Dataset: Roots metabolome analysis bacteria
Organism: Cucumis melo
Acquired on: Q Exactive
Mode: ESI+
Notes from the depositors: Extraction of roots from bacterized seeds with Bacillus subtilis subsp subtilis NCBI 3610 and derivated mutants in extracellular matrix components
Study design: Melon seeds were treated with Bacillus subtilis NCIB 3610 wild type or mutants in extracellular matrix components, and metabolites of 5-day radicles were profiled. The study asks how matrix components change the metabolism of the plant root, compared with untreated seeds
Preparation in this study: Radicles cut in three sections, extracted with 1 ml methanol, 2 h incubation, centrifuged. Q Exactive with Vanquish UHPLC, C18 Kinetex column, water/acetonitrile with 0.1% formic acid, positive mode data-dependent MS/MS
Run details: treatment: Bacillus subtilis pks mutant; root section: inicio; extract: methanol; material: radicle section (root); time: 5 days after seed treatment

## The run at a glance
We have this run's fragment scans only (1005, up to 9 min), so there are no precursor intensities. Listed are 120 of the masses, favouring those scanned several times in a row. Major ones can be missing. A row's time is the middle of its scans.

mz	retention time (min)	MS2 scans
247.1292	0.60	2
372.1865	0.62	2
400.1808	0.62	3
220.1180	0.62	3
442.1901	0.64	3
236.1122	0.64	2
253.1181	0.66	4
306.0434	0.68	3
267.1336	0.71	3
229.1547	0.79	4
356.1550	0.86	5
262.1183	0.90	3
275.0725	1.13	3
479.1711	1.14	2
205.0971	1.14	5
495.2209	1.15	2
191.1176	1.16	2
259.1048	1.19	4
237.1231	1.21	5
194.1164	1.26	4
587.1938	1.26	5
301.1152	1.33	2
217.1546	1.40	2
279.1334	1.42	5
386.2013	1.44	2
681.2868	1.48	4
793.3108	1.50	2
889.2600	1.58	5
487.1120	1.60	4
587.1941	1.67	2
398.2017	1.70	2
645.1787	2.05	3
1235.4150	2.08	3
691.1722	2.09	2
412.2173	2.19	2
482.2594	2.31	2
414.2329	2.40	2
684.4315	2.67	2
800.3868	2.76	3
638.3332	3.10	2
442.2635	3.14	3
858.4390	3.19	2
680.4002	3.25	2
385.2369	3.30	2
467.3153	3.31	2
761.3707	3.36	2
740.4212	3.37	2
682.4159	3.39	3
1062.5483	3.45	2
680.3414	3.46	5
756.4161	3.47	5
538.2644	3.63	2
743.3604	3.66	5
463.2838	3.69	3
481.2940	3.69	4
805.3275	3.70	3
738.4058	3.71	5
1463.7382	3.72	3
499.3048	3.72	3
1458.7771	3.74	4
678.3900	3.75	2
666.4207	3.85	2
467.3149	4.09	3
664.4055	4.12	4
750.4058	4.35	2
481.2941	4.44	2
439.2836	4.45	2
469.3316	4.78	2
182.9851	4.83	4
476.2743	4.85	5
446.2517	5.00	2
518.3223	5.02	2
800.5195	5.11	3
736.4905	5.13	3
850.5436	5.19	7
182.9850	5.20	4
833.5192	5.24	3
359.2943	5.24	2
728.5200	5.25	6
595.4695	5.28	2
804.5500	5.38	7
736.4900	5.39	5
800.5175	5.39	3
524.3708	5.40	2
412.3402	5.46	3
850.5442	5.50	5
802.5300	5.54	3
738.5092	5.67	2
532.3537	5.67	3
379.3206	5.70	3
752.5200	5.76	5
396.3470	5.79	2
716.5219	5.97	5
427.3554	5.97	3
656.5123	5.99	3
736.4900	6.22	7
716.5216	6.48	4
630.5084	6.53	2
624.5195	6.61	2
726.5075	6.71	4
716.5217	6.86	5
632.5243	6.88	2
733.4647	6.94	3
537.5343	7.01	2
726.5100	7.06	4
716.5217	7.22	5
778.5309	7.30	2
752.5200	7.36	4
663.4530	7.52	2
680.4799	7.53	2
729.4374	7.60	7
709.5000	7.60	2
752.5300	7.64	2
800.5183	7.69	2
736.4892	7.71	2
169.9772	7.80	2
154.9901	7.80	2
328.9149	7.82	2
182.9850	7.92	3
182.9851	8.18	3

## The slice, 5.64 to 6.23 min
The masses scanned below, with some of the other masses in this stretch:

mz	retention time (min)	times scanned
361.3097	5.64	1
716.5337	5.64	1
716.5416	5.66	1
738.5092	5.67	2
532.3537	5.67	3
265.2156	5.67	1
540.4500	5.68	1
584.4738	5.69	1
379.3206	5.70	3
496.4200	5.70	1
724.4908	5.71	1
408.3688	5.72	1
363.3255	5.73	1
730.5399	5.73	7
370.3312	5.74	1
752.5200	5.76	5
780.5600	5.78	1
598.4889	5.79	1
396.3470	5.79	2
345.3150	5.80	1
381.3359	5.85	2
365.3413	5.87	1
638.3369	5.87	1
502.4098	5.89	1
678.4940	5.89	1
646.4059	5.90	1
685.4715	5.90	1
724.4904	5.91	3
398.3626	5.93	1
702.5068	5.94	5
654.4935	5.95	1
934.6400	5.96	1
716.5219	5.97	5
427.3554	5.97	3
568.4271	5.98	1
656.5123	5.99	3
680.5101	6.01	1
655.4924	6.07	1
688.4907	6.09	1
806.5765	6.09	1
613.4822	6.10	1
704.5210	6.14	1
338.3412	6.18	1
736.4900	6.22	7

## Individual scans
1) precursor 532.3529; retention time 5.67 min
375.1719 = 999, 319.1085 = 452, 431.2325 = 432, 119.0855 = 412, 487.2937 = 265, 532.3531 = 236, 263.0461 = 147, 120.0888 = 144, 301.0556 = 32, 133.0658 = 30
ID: Precursor loses C2H7N to 487.2937. By mass alone: 119.0855 C9H11+.

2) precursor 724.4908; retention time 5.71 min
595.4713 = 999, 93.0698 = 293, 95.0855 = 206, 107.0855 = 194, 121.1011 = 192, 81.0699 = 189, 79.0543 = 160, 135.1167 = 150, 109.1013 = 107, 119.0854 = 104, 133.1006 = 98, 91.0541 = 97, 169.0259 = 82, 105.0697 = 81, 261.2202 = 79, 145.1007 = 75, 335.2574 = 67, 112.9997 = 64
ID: Ion formula probably C40H71NO8P+.
Annotated peaks: m/z 335.2574 C21H35O3+; m/z 261.2202 C18H29O+; m/z 169.0259 C4H10O5P+; m/z 145.1007 C11H13+; m/z 135.1167 C10H15+; m/z 133.1006 C10H13+; m/z 121.1011 C9H13+; m/z 119.0854 C9H11+; m/z 112.9997 CH6O4P+; m/z 109.1013 C8H13+; m/z 107.0855 C8H11+; m/z 105.0697 C8H9+; m/z 95.0855 C7H11+; m/z 93.0698 C7H9+; m/z 91.0541 C7H7+; m/z 81.0699 C6H9+; m/z 79.0543 C6H7+

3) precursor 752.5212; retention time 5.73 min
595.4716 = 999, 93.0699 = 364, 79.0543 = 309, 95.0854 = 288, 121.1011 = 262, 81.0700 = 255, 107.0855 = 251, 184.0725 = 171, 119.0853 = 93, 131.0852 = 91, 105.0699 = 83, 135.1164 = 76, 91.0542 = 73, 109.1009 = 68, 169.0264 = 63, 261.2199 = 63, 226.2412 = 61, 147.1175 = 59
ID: [M+NH4]+ of C42H71O8P; a weak lead is CCC=CCC=CCC=CCC=CCCCCC(=O)OC(COC(=O)CCCCCCCC=CCC=CCCCCCC)COP(=O)(O)OCC or something close to it.
Annotated peaks: m/z 261.2199 C18H29O+; m/z 184.0725 C5H15NO4P+; m/z 169.0264 C4H10O5P+; m/z 147.1175 C11H15+; m/z 135.1164 C10H15+; m/z 131.0852 C10H11+; m/z 121.1011 C9H13+; m/z 119.0853 C9H11+; m/z 109.1009 C8H13+; m/z 107.0855 C8H11+; m/z 105.0699 C8H9+; m/z 95.0854 C7H11+; m/z 93.0699 C7H9+; m/z 91.0542 C7H7+; m/z 81.0700 C6H9+; m/z 79.0543 C6H7+

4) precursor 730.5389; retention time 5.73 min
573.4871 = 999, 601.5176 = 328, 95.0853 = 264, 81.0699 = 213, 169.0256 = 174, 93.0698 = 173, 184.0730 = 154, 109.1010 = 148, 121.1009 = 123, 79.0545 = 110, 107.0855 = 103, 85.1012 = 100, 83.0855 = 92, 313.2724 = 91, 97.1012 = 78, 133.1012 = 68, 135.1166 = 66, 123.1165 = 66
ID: Ion formula probably C40H77NO8P+.
Annotated peaks: m/z 601.5176 C39H69O4+; m/z 573.4871 C37H65O4+; m/z 313.2724 C19H37O3+; m/z 184.0730 C5H15NO4P+; m/z 169.0256 C4H10O5P+; m/z 135.1166 C10H15+; m/z 133.1012 C10H13+; m/z 123.1165 C9H15+; m/z 121.1009 C9H13+; m/z 109.1010 C8H13+; m/z 107.0855 C8H11+; m/z 97.1012 C7H13+; m/z 95.0853 C7H11+; m/z 93.0698 C7H9+; m/z 85.1012 C6H13+; m/z 83.0855 C6H11+; m/z 81.0699 C6H9+; m/z 79.0545 C6H7+
Candidates for C40H73O8P [M+NH4]+, with the chance of each: CCC=CCC=CCC=CCCCCCCCCCC(=O)OC(COC(=O)CCCCCCCCCCCCCCC)COP(=O)(O)OC, p=0.18; CCC=CCC=CCC=CCCCCCCCC(=O)OC(COC(=O)CCCCCCCCCCCCCCCCC)COP(=O)(O)OC, p=0.17; none of these, p=0.65

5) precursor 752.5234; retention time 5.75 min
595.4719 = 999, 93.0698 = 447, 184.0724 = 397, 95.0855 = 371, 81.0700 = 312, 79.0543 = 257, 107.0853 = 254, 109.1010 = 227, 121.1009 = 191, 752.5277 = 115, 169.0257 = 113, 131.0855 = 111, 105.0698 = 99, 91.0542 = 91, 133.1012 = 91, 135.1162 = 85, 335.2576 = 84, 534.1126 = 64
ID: Ion formula probably C42H75NO8P+.
Annotated peaks: m/z 752.5277 C42H75NO8P+ (precursor); m/z 335.2576 C21H35O3+; m/z 184.0724 C5H15NO4P+; m/z 169.0257 C4H10O5P+; m/z 135.1162 C10H15+; m/z 133.1012 C10H13+; m/z 131.0855 C10H11+; m/z 121.1009 C9H13+; m/z 109.1010 C8H13+; m/z 107.0853 C8H11+; m/z 105.0698 C8H9+; m/z 95.0855 C7H11+; m/z 93.0698 C7H9+; m/z 91.0542 C7H7+; m/z 81.0700 C6H9+; m/z 79.0543 C6H7+

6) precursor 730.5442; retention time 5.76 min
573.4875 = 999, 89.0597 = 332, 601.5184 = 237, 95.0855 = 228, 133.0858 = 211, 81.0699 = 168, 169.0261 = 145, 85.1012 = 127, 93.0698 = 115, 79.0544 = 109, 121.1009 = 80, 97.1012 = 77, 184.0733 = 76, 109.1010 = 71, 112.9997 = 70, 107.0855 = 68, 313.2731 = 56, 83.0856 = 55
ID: Formula candidates: C40H76NO10+, score 0.73. Assuming C40H76NO10+: peaks explained: 601.5184 C39H69O4+, 573.4875 C37H65O4+, 313.2731 C19H37O3+, 121.1009 C9H13+, 109.1010 C8H13+, 107.0855 C8H11+, 97.1012 C7H13+, 95.0855 C7H11+, 93.0698 C7H9+, 85.1012 C6H13+, 83.0856 C6H11+, 81.0699 C6H9+, 79.0544 C6H7+.

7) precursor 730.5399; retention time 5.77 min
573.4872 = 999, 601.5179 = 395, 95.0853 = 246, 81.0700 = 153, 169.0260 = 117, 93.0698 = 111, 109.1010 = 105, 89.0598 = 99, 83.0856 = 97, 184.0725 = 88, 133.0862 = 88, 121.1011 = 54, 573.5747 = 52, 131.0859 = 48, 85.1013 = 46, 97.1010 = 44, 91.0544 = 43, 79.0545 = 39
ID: Ion formula probably C40H77NO8P+.
Annotated peaks: m/z 601.5179 C39H69O4+; m/z 573.4872 C37H65O4+; m/z 184.0725 C5H15NO4P+; m/z 169.0260 C4H10O5P+; m/z 131.0859 C10H11+; m/z 121.1011 C9H13+; m/z 109.1010 C8H13+; m/z 97.1010 C7H13+; m/z 95.0853 C7H11+; m/z 93.0698 C7H9+; m/z 91.0544 C7H7+; m/z 85.1013 C6H13+; m/z 83.0856 C6H11+; m/z 81.0700 C6H9+

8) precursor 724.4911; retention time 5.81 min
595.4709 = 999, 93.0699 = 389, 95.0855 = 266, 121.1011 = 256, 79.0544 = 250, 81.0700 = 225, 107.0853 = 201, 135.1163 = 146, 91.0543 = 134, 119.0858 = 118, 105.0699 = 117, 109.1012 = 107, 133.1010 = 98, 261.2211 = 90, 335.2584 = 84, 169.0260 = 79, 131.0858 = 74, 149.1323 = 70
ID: Ion formula probably C40H71NO8P+.
Annotated peaks: m/z 335.2584 C21H35O3+; m/z 261.2211 C18H29O+; m/z 169.0260 C4H10O5P+; m/z 149.1323 C11H17+; m/z 135.1163 C10H15+; m/z 133.1010 C10H13+; m/z 131.0858 C10H11+; m/z 121.1011 C9H13+; m/z 119.0858 C9H11+; m/z 109.1012 C8H13+; m/z 107.0853 C8H11+; m/z 105.0699 C8H9+; m/z 95.0855 C7H11+; m/z 93.0699 C7H9+; m/z 91.0543 C7H7+; m/z 81.0700 C6H9+; m/z 79.0544 C6H7+

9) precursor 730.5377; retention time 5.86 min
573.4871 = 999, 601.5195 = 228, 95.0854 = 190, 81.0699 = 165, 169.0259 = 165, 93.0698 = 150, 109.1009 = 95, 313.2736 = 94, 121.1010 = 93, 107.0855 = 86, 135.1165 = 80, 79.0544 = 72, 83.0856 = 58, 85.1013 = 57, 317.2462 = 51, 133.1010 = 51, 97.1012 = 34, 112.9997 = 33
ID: C40H77NO8P+; most likely C40H73O8P as [M+NH4]+. No structure assigned.
Annotated peaks: m/z 601.5195 C39H69O4+; m/z 573.4871 C37H65O4+; m/z 317.2462 C21H33O2+; m/z 313.2736 C19H37O3+; m/z 169.0259 C4H10O5P+; m/z 135.1165 C10H15+; m/z 133.1010 C10H13+; m/z 121.1010 C9H13+; m/z 109.1009 C8H13+; m/z 107.0855 C8H11+; m/z 95.0854 C7H11+; m/z 93.0698 C7H9+; m/z 85.1013 C6H13+; m/z 83.0856 C6H11+; m/z 81.0699 C6H9+; m/z 79.0544 C6H7+
Candidates for C40H73O8P [M+NH4]+, with the chance of each: CCC=CCC=CCC=CCCCCCCCCCC(=O)OC(COC(=O)CCCCCCCCCCCCCCC)COP(=O)(O)OC, p=0.10; CCC=CCC=CCC=CCCCCCCCC(=O)OC(COC(=O)CCCCCCCCCCCCCCC)COP(=O)(O)OCCC (in silico), p=0.05; CCC=CCC=CCC=CCCCCCCCC(=O)OC(COC(=O)CCCCCCCCCCCCCCCCC)COP(=O)(O)OC, p=0.04; none of these, p=0.81

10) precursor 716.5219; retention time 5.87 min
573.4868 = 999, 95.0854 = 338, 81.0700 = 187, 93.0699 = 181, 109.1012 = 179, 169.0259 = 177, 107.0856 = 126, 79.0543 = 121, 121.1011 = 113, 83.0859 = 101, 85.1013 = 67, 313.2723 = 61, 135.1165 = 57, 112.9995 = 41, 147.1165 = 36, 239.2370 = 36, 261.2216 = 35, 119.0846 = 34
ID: C39H75NO8P+; most likely C39H71O8P as [M+NH4]+. No structure assigned.
Annotated peaks: m/z 573.4868 C37H65O4+; m/z 313.2723 C19H37O3+; m/z 169.0259 C4H10O5P+; m/z 135.1165 C10H15+; m/z 121.1011 C9H13+; m/z 112.9995 CH6O4P+; m/z 109.1012 C8H13+; m/z 107.0856 C8H11+; m/z 95.0854 C7H11+; m/z 93.0699 C7H9+; m/z 85.1013 C6H13+; m/z 83.0859 C6H11+; m/z 81.0700 C6H9+; m/z 79.0543 C6H7+

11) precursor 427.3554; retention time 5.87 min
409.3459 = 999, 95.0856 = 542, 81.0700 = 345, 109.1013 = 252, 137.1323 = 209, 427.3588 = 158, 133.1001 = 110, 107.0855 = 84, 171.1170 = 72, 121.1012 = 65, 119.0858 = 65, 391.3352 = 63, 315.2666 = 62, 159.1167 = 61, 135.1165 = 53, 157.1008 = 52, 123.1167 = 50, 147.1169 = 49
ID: Ion formula C29H47O2+; adduct and structure open.
Annotated peaks: m/z 427.3588 C29H47O2+ (precursor); m/z 409.3459 C29H45O+ (H2O lost); m/z 391.3352 C29H43+ (2 H2O lost); m/z 315.2666 C22H35O+; m/z 171.1170 C13H15+; m/z 159.1167 C12H15+; m/z 157.1008 C12H13+; m/z 147.1169 C11H15+; m/z 137.1323 C10H17+; m/z 135.1165 C10H15+; m/z 133.1001 C10H13+; m/z 123.1167 C9H15+; m/z 121.1012 C9H13+; m/z 119.0858 C9H11+; m/z 109.1013 C8H13+; m/z 107.0855 C8H11+; m/z 95.0856 C7H11+; m/z 81.0700 C6H9+

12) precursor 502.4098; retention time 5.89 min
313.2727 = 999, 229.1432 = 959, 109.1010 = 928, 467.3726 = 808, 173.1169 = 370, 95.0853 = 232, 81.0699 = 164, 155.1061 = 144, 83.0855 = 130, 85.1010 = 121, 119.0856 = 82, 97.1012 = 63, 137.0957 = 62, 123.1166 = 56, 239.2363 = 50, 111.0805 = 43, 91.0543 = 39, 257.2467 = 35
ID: Ion formula probably C28H56NO6+.
Annotated peaks: m/z 467.3726 C28H51O5+ (H2O + NH3 lost); m/z 313.2727 C19H37O3+; m/z 239.2363 C16H31O+; m/z 229.1432 C12H21O4+; m/z 173.1169 C9H17O3+; m/z 155.1061 C9H15O2+; m/z 137.0957 C9H13O+; m/z 123.1166 C9H15+; m/z 119.0856 C9H11+; m/z 111.0805 C7H11O+; m/z 109.1010 C8H13+; m/z 97.1012 C7H13+; m/z 95.0853 C7H11+; m/z 85.1010 C6H13+; m/z 83.0855 C6H11+; m/z 81.0699 C6H9+

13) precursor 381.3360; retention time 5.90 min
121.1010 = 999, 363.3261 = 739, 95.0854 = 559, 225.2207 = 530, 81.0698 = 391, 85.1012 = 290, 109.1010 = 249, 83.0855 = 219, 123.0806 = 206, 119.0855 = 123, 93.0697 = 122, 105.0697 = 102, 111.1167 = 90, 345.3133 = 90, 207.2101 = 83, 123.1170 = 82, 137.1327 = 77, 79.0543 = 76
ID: Ion formula probably C24H45O3+.
Annotated peaks: m/z 363.3261 C24H43O2+ (H2O lost); m/z 345.3133 C24H41O+ (2 H2O lost); m/z 225.2207 C15H29O+; m/z 207.2101 C15H27+; m/z 137.1327 C10H17+; m/z 123.1170 C9H15+; m/z 123.0806 C8H11O+; m/z 121.1010 C9H13+; m/z 119.0855 C9H11+; m/z 111.1167 C8H15+; m/z 109.1010 C8H13+; m/z 105.0697 C8H9+; m/z 95.0854 C7H11+; m/z 93.0697 C7H9+; m/z 85.1012 C6H13+; m/z 83.0855 C6H11+; m/z 81.0698 C6H9+; m/z 79.0543 C6H7+

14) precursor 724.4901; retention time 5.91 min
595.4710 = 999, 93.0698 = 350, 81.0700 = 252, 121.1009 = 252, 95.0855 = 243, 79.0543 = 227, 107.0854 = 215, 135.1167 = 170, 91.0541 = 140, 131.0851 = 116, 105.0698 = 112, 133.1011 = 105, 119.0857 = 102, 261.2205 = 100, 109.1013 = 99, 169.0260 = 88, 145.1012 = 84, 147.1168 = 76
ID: Ion formula probably C38H72NNaO8P+. Another ion of the same compound would help confirm this.
Annotated peaks: m/z 261.2205 C18H29O+; m/z 147.1168 C11H15+; m/z 145.1012 C11H13+; m/z 135.1167 C10H15+; m/z 133.1011 C10H13+; m/z 131.0851 C10H11+; m/z 121.1009 C9H13+; m/z 119.0857 C9H11+; m/z 109.1013 C8H13+; m/z 107.0854 C8H11+; m/z 105.0698 C8H9+; m/z 95.0855 C7H11+; m/z 93.0698 C7H9+; m/z 91.0541 C7H7+; m/z 81.0700 C6H9+; m/z 79.0543 C6H7+

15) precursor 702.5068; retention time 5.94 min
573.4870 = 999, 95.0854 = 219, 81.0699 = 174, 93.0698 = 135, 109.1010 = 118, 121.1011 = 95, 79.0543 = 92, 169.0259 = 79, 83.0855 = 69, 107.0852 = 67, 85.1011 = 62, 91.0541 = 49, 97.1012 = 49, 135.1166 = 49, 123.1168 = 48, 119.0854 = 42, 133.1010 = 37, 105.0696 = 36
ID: Ion formula C38H73NO8P+; adduct and structure open.
Annotated peaks: m/z 573.4870 C37H65O4+; m/z 169.0259 C4H10O5P+; m/z 135.1166 C10H15+; m/z 123.1168 C9H15+; m/z 121.1011 C9H13+; m/z 119.0854 C9H11+; m/z 109.1010 C8H13+; m/z 107.0852 C8H11+; m/z 97.1012 C7H13+; m/z 95.0854 C7H11+; m/z 93.0698 C7H9+; m/z 91.0541 C7H7+; m/z 85.1011 C6H13+; m/z 83.0855 C6H11+; m/z 81.0699 C6H9+; m/z 79.0543 C6H7+

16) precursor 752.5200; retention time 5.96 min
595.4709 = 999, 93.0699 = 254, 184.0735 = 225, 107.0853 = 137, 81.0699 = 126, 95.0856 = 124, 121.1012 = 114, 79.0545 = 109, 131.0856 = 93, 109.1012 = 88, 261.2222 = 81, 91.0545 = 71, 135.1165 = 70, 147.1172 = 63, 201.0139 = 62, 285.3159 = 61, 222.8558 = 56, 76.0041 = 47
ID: Ion formula probably C42H75NO8P+.
Annotated peaks: m/z 285.3159 C19H41O+; m/z 261.2222 C18H29O+; m/z 184.0735 C5H15NO4P+; m/z 147.1172 C11H15+; m/z 135.1165 C10H15+; m/z 131.0856 C10H11+; m/z 121.1012 C9H13+; m/z 109.1012 C8H13+; m/z 107.0853 C8H11+; m/z 95.0856 C7H11+; m/z 93.0699 C7H9+; m/z 91.0545 C7H7+; m/z 81.0699 C6H9+; m/z 79.0545 C6H7+

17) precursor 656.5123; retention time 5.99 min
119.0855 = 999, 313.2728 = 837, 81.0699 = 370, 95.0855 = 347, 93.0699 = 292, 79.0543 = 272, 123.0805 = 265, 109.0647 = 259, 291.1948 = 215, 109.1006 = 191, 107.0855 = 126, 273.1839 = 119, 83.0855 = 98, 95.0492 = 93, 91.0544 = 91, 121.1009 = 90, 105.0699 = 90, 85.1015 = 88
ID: C37H70NO8+; most likely C37H66O8 as [M+NH4]+. No structure assigned.
Annotated peaks: m/z 313.2728 C19H37O3+; m/z 291.1948 C18H27O3+; m/z 273.1839 C18H25O2+; m/z 123.0805 C8H11O+; m/z 121.1009 C9H13+; m/z 119.0855 C9H11+; m/z 109.1006 C8H13+; m/z 109.0647 C7H9O+; m/z 107.0855 C8H11+; m/z 105.0699 C8H9+; m/z 95.0855 C7H11+; m/z 95.0492 C6H7O+; m/z 93.0699 C7H9+; m/z 91.0544 C7H7+; m/z 85.1015 C6H13+; m/z 83.0855 C6H11+; m/z 81.0699 C6H9+; m/z 79.0543 C6H7+
Candidates for C37H66O8 [M+NH4]+, with the chance of each: CCCCCCCCCCCCCCCC(=O)OCC(O)COC(=O)CC=CCC1C(O)CC(O)C1C=CC(O)CCCCC, p=0.10; CCCCCC(O)C=CC1C(O)CC(O)C1CC=CCC(=O)OCC(O)COC(=O)CCCCCCCCCCCCC(C)C, p=0.07; Bullatalicin, CCCCCCCCCCC(O)C1CCC(C(O)CCC(O)C2CCC(CCCCCCCC(O)CC3=CC(C)OC3=O)O2)O1, p=0.05; none of these, p=0.78

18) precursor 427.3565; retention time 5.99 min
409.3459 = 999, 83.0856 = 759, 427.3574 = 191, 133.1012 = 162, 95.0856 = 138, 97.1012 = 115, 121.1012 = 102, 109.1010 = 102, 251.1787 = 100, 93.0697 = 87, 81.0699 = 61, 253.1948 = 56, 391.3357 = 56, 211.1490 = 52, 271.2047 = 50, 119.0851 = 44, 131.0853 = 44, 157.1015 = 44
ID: Ion formula C29H47O2+; adduct and structure open. Likely class: Steroids and steroid derivatives.
Annotated peaks: m/z 427.3574 C29H47O2+ (precursor); m/z 409.3459 C29H45O+ (H2O lost); m/z 391.3357 C29H43+ (2 H2O lost); m/z 271.2047 C19H27O+; m/z 253.1948 C19H25+; m/z 157.1015 C12H13+; m/z 133.1012 C10H13+; m/z 131.0853 C10H11+; m/z 121.1012 C9H13+; m/z 119.0851 C9H11+; m/z 109.1010 C8H13+; m/z 97.1012 C7H13+; m/z 95.0856 C7H11+; m/z 93.0697 C7H9+; m/z 83.0856 C6H11+; m/z 81.0699 C6H9+

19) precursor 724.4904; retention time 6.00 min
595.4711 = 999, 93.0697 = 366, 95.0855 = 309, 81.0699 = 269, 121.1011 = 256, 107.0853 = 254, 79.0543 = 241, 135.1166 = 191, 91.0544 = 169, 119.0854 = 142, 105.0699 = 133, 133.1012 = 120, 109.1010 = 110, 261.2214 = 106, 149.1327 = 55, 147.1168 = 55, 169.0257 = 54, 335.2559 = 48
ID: Ion formula probably C38H72NNaO8P+. Another ion of the same compound would help confirm this.
Annotated peaks: m/z 261.2214 C18H29O+; m/z 149.1327 C11H17+; m/z 147.1168 C11H15+; m/z 135.1166 C10H15+; m/z 133.1012 C10H13+; m/z 121.1011 C9H13+; m/z 119.0854 C9H11+; m/z 109.1010 C8H13+; m/z 107.0853 C8H11+; m/z 105.0699 C8H9+; m/z 95.0855 C7H11+; m/z 93.0697 C7H9+; m/z 91.0544 C7H7+; m/z 81.0699 C6H9+; m/z 79.0543 C6H7+

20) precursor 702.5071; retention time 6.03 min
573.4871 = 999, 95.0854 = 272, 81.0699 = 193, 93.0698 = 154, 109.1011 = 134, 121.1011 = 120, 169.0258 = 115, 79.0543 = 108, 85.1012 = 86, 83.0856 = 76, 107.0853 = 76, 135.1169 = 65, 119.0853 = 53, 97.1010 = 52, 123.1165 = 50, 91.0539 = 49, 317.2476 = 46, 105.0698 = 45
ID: Ion formula C38H73NO8P+; adduct and structure open.
Annotated peaks: m/z 573.4871 C37H65O4+; m/z 317.2476 C21H33O2+; m/z 169.0258 C4H10O5P+; m/z 135.1169 C10H15+; m/z 123.1165 C9H15+; m/z 121.1011 C9H13+; m/z 119.0853 C9H11+; m/z 109.1011 C8H13+; m/z 107.0853 C8H11+; m/z 105.0698 C8H9+; m/z 97.1010 C7H13+; m/z 95.0854 C7H11+; m/z 93.0698 C7H9+; m/z 91.0539 C7H7+; m/z 85.1012 C6H13+; m/z 83.0856 C6H11+; m/z 81.0699 C6H9+; m/z 79.0543 C6H7+

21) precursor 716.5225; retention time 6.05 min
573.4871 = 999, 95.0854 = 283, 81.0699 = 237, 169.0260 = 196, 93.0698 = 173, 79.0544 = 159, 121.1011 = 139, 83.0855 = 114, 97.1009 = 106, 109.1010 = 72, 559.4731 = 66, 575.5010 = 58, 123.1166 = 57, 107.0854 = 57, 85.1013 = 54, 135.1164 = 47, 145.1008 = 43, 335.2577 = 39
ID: C39H75NO8P+; most likely C39H71O8P as [M+NH4]+. No structure assigned. Likely class: Glycerophospholipids.
Annotated peaks: m/z 575.5010 C37H67O4+; m/z 573.4871 C37H65O4+; m/z 559.4731 C36H63O4+; m/z 169.0260 C4H10O5P+; m/z 145.1008 C11H13+; m/z 135.1164 C10H15+; m/z 123.1166 C9H15+; m/z 121.1011 C9H13+; m/z 109.1010 C8H13+; m/z 107.0854 C8H11+; m/z 97.1009 C7H13+; m/z 95.0854 C7H11+; m/z 93.0698 C7H9+; m/z 85.1013 C6H13+; m/z 83.0855 C6H11+; m/z 81.0699 C6H9+; m/z 79.0544 C6H7+

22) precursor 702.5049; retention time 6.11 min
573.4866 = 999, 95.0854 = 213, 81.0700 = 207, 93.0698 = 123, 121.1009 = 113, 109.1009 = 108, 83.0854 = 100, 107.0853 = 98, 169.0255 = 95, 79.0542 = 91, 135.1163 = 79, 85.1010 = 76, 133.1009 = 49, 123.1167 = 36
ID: Ion formula C38H73NO8P+; adduct and structure open.
Annotated peaks: m/z 573.4866 C37H65O4+; m/z 169.0255 C4H10O5P+; m/z 135.1163 C10H15+; m/z 133.1009 C10H13+; m/z 121.1009 C9H13+; m/z 109.1009 C8H13+; m/z 107.0853 C8H11+; m/z 95.0854 C7H11+; m/z 93.0698 C7H9+; m/z 85.1010 C6H13+; m/z 83.0854 C6H11+; m/z 81.0700 C6H9+; m/z 79.0542 C6H7+

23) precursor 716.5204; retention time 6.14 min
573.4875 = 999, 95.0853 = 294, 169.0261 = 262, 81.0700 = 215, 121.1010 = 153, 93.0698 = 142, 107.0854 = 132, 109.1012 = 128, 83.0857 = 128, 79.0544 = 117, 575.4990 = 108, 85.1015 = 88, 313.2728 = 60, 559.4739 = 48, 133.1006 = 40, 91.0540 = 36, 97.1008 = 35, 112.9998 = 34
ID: C39H75NO8P+; most likely C39H71O8P as [M+NH4]+. No structure assigned.
Annotated peaks: m/z 573.4875 C37H65O4+; m/z 559.4739 C36H63O4+; m/z 313.2728 C19H37O3+; m/z 169.0261 C4H10O5P+; m/z 133.1006 C10H13+; m/z 121.1010 C9H13+; m/z 109.1012 C8H13+; m/z 107.0854 C8H11+; m/z 95.0853 C7H11+; m/z 93.0698 C7H9+; m/z 85.1015 C6H13+; m/z 83.0857 C6H11+; m/z 81.0700 C6H9+; m/z 79.0544 C6H7+

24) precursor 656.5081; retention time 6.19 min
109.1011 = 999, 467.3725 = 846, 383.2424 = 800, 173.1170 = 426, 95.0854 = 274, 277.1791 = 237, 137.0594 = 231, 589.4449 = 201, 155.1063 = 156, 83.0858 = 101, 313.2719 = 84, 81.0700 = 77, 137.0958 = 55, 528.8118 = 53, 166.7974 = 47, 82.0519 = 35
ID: Ion formula probably C37H70NO8+.
Annotated peaks: m/z 589.4449 C36H61O6+; m/z 467.3725 C28H51O5+; m/z 383.2424 C21H35O6+; m/z 313.2719 C19H37O3+; m/z 277.1791 C17H25O3+; m/z 173.1170 C9H17O3+; m/z 155.1063 C9H15O2+; m/z 137.0958 C9H13O+; m/z 137.0594 C8H9O2+; m/z 109.1011 C8H13+; m/z 95.0854 C7H11+; m/z 83.0858 C6H11+; m/z 81.0700 C6H9+

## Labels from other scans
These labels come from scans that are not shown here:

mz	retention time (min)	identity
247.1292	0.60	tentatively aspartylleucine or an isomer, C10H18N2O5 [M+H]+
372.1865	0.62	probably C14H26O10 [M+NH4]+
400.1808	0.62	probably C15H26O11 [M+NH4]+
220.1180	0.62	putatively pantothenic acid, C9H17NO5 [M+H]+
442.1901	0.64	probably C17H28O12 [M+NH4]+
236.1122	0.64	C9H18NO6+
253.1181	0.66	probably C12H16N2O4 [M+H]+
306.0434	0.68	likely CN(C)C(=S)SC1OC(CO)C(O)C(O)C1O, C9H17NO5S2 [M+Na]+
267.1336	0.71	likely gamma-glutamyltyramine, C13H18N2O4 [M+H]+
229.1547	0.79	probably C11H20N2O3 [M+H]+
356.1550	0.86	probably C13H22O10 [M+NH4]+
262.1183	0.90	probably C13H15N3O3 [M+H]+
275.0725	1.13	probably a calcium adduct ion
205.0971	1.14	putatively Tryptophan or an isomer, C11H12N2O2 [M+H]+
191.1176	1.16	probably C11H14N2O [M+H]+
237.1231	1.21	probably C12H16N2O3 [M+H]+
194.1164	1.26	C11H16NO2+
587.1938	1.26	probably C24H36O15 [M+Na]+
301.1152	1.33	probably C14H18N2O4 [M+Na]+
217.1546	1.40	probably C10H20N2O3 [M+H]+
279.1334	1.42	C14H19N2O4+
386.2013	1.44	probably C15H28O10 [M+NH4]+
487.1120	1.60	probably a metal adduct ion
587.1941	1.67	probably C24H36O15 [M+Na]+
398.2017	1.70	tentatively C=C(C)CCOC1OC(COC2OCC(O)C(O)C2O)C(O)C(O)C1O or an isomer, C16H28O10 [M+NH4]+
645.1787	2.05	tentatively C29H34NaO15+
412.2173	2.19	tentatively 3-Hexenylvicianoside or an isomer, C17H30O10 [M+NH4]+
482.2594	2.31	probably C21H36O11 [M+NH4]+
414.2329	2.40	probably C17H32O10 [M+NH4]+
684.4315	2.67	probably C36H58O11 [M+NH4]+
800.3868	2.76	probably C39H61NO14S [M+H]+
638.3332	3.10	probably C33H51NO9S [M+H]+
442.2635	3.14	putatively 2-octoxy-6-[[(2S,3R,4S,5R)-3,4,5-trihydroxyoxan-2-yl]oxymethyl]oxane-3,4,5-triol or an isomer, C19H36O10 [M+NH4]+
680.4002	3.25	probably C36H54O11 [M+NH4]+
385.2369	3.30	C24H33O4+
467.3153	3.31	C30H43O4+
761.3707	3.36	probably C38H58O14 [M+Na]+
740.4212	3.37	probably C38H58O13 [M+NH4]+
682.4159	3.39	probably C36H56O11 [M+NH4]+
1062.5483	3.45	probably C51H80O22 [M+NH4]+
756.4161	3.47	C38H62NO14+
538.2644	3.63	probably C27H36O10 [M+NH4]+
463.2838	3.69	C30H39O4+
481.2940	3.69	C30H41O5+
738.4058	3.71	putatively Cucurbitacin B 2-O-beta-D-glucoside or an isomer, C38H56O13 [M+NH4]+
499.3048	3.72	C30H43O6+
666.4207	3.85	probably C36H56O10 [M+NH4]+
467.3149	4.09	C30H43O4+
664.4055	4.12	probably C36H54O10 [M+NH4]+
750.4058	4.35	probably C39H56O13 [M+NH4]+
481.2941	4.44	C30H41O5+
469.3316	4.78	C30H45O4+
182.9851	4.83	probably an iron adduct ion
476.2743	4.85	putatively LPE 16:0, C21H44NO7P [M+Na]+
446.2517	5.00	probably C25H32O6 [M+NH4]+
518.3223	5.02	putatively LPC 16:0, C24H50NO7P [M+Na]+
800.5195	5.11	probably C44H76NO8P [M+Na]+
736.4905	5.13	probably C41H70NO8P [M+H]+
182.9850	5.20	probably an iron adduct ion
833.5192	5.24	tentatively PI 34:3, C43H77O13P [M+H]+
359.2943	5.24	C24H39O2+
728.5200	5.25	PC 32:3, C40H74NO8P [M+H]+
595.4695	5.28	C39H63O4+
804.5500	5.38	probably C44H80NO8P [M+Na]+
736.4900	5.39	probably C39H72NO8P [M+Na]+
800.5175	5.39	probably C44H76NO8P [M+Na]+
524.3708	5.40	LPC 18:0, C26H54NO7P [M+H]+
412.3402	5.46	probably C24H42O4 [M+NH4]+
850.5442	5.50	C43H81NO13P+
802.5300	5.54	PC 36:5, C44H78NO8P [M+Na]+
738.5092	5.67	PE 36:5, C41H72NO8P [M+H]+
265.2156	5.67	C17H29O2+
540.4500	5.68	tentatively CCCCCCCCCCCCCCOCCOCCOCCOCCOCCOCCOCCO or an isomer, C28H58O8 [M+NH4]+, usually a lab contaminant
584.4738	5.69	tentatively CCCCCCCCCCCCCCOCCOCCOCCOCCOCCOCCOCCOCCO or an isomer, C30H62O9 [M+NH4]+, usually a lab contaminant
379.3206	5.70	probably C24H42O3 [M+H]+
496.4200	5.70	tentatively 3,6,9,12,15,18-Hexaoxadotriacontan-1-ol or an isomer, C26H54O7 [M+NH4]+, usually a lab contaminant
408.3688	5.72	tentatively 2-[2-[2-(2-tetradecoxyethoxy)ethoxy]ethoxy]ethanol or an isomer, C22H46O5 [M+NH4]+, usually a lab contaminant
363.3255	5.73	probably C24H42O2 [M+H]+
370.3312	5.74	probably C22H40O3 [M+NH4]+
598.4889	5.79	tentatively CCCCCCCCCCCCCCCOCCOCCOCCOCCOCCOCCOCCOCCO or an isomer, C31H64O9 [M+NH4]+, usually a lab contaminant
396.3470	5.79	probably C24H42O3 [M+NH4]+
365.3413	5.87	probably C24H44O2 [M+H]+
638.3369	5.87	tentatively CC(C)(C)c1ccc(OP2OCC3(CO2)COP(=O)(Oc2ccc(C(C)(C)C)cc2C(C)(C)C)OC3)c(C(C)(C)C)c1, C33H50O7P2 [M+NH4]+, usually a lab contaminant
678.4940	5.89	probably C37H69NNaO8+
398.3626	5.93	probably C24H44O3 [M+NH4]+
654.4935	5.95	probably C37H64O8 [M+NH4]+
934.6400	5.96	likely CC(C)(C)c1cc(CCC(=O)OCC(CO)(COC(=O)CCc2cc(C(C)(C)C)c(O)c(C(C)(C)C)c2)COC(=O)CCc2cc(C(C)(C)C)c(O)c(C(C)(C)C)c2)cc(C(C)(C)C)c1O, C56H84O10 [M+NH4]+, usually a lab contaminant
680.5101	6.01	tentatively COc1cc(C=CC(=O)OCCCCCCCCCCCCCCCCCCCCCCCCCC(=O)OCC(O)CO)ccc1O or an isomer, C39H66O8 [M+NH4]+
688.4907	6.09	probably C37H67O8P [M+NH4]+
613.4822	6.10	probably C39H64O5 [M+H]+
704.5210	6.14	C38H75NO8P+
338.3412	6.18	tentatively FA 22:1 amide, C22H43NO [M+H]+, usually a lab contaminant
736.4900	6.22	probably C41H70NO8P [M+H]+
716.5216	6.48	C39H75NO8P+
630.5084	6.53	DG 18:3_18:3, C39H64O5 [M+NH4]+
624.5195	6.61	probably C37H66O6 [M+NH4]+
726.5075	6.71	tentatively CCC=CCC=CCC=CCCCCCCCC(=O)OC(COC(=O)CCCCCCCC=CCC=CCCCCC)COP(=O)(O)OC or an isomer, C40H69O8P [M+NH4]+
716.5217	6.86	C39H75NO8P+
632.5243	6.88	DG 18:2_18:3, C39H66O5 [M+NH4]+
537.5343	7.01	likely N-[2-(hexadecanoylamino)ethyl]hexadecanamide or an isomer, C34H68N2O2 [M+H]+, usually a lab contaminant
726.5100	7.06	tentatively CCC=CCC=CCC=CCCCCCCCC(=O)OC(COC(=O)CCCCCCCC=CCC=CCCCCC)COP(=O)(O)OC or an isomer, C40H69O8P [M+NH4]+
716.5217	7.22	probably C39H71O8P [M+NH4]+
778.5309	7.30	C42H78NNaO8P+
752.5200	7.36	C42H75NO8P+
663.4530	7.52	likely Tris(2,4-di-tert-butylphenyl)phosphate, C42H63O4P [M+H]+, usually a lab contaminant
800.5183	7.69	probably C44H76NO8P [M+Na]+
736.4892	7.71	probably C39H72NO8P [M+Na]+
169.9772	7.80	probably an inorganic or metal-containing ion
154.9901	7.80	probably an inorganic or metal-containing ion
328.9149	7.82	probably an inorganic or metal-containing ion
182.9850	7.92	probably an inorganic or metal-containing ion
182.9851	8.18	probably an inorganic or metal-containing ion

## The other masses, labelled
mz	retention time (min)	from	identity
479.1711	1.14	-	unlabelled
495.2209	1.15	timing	probably [2M+Na]+ of the molecule that gives 237.1231 (C12H16N2O3)
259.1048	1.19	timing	probably [M+Na]+ of the molecule that gives 237.1231 (C12H16N2O3)
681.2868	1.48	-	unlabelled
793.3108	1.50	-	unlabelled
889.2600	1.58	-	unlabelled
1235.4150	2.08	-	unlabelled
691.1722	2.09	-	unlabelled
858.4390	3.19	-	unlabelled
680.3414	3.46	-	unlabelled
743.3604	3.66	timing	probably [M+Na]+ of the molecule that gives 738.4058 (putatively Cucurbitacin B 2-O-beta-D-glucoside or an isomer)
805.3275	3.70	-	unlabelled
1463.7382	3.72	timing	probably [2M+Na]+ of the molecule that gives 738.4058 (putatively Cucurbitacin B 2-O-beta-D-glucoside or an isomer)
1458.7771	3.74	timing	probably [2M+NH4]+ of the molecule that gives 738.4058 (putatively Cucurbitacin B 2-O-beta-D-glucoside or an isomer)
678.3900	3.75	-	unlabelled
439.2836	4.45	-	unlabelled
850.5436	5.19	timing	probably [M+NH4]+ of the molecule that gives 833.5192 (tentatively PI 34:3)
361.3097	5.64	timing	probably [M+H-H2O]+ of the molecule that gives 379.3206 (C24H42O3)
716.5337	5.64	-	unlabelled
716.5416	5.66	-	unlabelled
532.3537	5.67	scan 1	unlabelled
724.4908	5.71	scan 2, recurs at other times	tentatively C40H71NO8P+ (perhaps background, or a peak's tail)
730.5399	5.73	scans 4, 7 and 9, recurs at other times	probably C40H73O8P [M+NH4]+ (perhaps background, or a peak's tail)
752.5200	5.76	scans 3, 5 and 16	tentatively CCC=CCC=CCC=CCC=CCCCCC(=O)OC(COC(=O)CCCCCCCC=CCC=CCCCCCC)COP(=O)(O)OCC or an isomer, C42H71O8P [M+NH4]+
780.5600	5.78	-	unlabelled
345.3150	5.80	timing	probably [M+H-H2O]+ of the molecule that gives 363.3255 (C24H42O2)
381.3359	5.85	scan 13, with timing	probably [M+H]+ of the molecule that gives 398.3626 (C24H44O3)
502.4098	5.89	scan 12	tentatively C28H56NO6+
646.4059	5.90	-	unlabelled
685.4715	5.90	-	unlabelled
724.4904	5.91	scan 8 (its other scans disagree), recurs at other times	tentatively C40H71NO8P+ (perhaps background, or a peak's tail)
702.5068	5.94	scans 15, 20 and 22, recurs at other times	C38H73NO8P+ (perhaps background, or a peak's tail)
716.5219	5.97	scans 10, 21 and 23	probably C39H71O8P [M+NH4]+
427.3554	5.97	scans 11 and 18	C29H47O2+
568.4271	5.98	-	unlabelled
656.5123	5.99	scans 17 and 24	probably C37H66O8 [M+NH4]+
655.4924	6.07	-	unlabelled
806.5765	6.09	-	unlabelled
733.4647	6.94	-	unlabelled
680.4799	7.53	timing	probably [M+NH4]+ of the molecule that gives 663.4530 (likely Tris(2,4-di-tert-butylphenyl)phosphate), usually a lab contaminant
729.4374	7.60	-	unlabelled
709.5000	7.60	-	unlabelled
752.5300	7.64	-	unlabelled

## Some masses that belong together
- At 1.21 min, 3 masses probably come from one molecule, C12H16N2O3: 237.1231 [M+H]+, 259.1048 [M+Na]+ and 495.2209 [2M+Na]+.
- At 3.71 min, 4 masses probably come from one molecule, putatively Cucurbitacin B 2-O-beta-D-glucoside or an isomer (C38H56O13): 738.4058 [M+NH4]+, 743.3604 [M+Na]+, 1463.7382 [2M+Na]+ and 1458.7771 [2M+NH4]+.
- At 5.24 min, 2 masses probably come from one molecule, tentatively PI 34:3 (C43H77O13P): 833.5192 [M+H]+ and 850.5436 [M+NH4]+.
- At 5.70 min, 2 masses probably come from one molecule, C24H42O3: 379.3206 [M+H]+ and 361.3097 [M+H-H2O]+.
- At 5.73 min, 2 masses probably come from one molecule, C24H42O2: 363.3255 [M+H]+ and 345.3150 [M+H-H2O]+.
- At 5.93 min, 2 masses probably come from one molecule, C24H44O3: 398.3626 [M+NH4]+ and 381.3359 [M+H]+.
- At 7.52 min, 2 masses probably come from one molecule, likely Tris(2,4-di-tert-butylphenyl)phosphate (C42H63O4P), usually a lab contaminant: 663.4530 [M+H]+ and 680.4799 [M+NH4]+.